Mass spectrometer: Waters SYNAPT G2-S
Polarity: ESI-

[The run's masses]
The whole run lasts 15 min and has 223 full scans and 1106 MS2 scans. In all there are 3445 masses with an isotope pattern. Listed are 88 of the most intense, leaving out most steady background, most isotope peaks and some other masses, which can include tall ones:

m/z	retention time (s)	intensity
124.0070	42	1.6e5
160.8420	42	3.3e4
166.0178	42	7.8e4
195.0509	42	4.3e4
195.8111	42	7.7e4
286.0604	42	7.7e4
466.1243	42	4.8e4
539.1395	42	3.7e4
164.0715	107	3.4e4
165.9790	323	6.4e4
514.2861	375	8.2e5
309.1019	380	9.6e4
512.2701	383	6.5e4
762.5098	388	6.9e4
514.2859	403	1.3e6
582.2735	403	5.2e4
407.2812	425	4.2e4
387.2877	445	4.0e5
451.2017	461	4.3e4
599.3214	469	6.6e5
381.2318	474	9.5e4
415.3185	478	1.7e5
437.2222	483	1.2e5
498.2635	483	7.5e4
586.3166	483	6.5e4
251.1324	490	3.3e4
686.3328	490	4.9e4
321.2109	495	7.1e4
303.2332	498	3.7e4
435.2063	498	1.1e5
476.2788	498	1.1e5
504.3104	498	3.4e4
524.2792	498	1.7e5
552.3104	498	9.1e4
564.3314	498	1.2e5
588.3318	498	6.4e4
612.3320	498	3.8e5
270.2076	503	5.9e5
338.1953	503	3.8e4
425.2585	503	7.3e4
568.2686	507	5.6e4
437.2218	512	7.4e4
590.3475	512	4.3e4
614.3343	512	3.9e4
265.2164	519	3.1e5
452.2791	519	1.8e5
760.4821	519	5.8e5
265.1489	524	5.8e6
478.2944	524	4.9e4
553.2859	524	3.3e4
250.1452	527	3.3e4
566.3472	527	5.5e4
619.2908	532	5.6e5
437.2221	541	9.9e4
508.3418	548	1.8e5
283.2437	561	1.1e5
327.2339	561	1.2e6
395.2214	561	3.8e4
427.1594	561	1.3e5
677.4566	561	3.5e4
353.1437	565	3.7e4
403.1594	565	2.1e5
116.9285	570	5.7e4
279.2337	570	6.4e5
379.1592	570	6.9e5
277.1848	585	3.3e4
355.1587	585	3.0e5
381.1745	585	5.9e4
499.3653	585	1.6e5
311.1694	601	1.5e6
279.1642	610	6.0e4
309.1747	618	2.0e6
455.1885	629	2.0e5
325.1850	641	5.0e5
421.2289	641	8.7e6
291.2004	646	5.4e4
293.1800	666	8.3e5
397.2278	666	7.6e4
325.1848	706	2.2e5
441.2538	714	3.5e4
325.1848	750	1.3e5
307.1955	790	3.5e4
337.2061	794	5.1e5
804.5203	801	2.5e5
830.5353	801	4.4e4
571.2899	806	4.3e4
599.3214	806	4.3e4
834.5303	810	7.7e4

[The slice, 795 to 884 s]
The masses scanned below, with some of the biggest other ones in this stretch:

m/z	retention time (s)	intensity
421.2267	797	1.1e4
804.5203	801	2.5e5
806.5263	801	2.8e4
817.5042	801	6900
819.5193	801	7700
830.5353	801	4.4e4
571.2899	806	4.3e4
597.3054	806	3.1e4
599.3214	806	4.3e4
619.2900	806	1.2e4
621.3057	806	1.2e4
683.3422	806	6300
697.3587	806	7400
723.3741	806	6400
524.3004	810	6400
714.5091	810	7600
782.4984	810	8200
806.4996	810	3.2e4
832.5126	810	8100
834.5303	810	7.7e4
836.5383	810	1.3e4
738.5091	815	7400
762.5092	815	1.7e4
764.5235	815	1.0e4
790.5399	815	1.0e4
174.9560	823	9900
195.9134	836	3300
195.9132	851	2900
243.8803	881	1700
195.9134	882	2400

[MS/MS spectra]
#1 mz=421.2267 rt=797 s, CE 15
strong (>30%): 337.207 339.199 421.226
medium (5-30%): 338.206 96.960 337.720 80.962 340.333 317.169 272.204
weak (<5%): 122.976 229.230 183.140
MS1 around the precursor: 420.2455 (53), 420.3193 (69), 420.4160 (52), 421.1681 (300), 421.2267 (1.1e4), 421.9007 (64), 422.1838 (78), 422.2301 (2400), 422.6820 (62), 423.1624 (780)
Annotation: Ion formula probably C20H37O7S-. This spectrum alone may not be enough to confirm it.
Possible structures for C20H38O7S [M-H]- (probability): Docusate, CCCCC(CC)COC(=O)CC(C(=O)OCC(CC)CCCC)S(=O)(=O)O, p=23%; 1,4-dioctoxy-1,4-dioxobutane-2-sulfonic acid, CCCCCCCCOC(=O)CC(C(=O)OCCCCCCCC)S(=O)(=O)O, p=5%; CC(COC(=O)CC(C(=O)OCC(C)CC(C)(C)C)S(=O)(=O)O)CC(C)(C)C, p=5%; 1,4-di(octan-4-yloxy)-1,4-dioxobutane-2-sulfonic acid, CCCCC(CCC)OC(=O)CC(C(=O)OC(CCC)CCCC)S(=O)(=O)O, p=3%; not listed, p=64%

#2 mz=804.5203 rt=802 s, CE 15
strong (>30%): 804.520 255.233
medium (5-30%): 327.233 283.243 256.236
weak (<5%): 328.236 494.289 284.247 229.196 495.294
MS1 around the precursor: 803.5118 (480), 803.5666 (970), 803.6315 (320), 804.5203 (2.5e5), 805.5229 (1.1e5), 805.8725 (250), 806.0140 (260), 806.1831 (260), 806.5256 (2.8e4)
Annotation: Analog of PE 38:6; mass difference +42.0106, +C2H2O. Likely C45H76NO9P, observed as [M-H]-. The link is tentative.

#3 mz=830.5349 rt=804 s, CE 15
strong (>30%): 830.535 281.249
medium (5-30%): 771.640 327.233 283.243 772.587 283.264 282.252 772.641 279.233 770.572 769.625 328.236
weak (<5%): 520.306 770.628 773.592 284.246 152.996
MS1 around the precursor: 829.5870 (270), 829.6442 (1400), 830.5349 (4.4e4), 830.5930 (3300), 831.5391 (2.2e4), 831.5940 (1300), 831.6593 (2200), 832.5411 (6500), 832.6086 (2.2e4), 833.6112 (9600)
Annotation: Ion formula probably C47H77NO9P-. This spectrum alone may not be enough to confirm it.
Possible structures for C47H78NO9P [M-H]- (probability): CCC=CCC=CCC=CCC=CCC=CCC=CCCC(=O)OC(COC(=O)CCC=CCCCCCCCCCCCCC)COP(=O)(O)OCC(N)C(C)=O, p=5%; CCC=CCC=CCC=CCC=CCC=CCC=CCCC(=O)OCC(COP(=O)(O)OCCNC(=O)CCCCCCCC=CCCCCCCCC)OC(C)=O, p=5%; CCC=CCC=CCC=CCC=CCC=CCC=CCCC(=O)OC(COC(C)=O)COP(=O)(O)OCCNC(=O)CCCCCCCC=CCCCCCCCC, p=4%; not listed, p=86%

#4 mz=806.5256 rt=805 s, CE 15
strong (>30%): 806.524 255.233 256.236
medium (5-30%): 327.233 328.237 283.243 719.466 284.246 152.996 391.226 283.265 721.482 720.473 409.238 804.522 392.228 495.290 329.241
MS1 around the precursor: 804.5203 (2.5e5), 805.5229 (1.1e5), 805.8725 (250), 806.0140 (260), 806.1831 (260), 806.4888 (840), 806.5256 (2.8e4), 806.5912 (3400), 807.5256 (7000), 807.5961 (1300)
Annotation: Ion formula probably C45H75NO9P-. The selected precursor is its M+2 isotope peak.

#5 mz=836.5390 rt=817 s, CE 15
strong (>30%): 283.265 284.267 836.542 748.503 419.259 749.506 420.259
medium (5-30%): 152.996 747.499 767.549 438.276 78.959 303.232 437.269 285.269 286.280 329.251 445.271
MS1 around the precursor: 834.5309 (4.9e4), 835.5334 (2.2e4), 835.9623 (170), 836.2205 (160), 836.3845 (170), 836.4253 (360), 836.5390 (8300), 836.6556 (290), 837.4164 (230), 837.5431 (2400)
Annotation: Ion formula probably C46H77NO10P-. Class: Glycerophospholipids. The selected precursor is its M+2 isotope peak.

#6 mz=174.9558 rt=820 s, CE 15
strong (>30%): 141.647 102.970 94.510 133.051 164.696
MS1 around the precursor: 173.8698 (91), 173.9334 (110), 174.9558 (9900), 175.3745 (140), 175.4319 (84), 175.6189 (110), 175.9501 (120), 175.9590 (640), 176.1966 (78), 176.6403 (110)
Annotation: Reads as inorganic or metal-containing ion. A better scan would help confirm this.

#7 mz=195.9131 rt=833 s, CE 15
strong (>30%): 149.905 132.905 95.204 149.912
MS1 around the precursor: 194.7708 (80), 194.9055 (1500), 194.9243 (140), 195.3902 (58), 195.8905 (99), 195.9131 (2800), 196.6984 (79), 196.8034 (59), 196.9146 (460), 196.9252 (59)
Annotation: Ion formula probably C5HCl3NO-. Some main peaks are unassigned, so the spectrum may be mixed.

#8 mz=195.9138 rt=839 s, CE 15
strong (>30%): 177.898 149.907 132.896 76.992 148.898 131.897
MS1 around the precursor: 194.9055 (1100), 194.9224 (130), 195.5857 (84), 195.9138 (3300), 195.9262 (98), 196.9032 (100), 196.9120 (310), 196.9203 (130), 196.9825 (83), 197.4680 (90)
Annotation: Ion formula probably C5HCl3NO-. A better scan would help confirm this. Some main peaks are unassigned, so the spectrum may be mixed.

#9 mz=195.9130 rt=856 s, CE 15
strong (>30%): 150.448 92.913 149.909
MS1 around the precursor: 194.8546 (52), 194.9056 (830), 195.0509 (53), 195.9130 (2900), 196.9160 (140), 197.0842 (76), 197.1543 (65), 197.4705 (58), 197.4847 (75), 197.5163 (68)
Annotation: Ion formula probably C5HCl3NO-. A better scan would help confirm this. Some main peaks are unassigned, so the spectrum may be mixed.

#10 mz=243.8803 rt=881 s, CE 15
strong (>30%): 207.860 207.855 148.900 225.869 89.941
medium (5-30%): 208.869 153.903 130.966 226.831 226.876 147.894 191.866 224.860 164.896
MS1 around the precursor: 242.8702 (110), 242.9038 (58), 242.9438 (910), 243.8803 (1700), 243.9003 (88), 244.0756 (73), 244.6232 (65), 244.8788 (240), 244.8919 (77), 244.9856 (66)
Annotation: Neutral losses: H2O to 225.869, 2 H2O to 207.860. Formula: undetermined. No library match.

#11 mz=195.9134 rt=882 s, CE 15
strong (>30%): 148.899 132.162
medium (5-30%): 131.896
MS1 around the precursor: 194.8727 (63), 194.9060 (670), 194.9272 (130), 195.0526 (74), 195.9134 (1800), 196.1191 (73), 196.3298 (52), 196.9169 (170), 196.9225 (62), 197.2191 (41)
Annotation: Ion formula probably C5HCl3NO-. Some main peaks are unassigned, so the spectrum may be mixed.

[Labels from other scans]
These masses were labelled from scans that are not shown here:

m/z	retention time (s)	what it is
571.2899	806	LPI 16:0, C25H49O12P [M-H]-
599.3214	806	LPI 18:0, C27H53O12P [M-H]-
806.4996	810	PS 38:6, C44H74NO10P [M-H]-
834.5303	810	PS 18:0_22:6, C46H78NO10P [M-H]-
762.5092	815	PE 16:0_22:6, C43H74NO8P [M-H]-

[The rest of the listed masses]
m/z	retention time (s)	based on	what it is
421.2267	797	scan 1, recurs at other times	tentatively C20H37O7S- (perhaps background, or a peak's tail)
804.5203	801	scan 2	probably C45H76NO9P [M-H]-
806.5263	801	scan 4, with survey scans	probably an isotope peak of 804.5203
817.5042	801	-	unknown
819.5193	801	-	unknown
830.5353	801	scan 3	tentatively C47H77NO9P-
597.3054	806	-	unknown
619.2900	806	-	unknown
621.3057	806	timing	probably [M+Na-2H]- of the molecule that gives 599.3214 (LPI 18:0)
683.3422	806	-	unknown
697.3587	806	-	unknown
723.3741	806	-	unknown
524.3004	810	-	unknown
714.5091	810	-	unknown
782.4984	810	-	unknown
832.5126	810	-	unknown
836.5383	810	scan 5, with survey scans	probably an isotope peak of 834.5303
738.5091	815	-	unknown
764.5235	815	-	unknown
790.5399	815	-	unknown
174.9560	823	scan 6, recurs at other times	probably an inorganic or metal-containing ion (perhaps background, or a peak's tail)
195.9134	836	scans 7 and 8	tentatively C5HCl3NO- (the spectrum may be mixed)
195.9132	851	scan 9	tentatively C5HCl3NO- (the spectrum may be mixed)
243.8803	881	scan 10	unknown
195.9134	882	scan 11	tentatively C5HCl3NO- (the spectrum may be mixed)

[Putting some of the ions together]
- At 806 s, 2 masses probably come from one molecule, LPI 18:0 (C27H53O12P): 599.3214 [M-H]- and 621.3057 [M+Na-2H]-.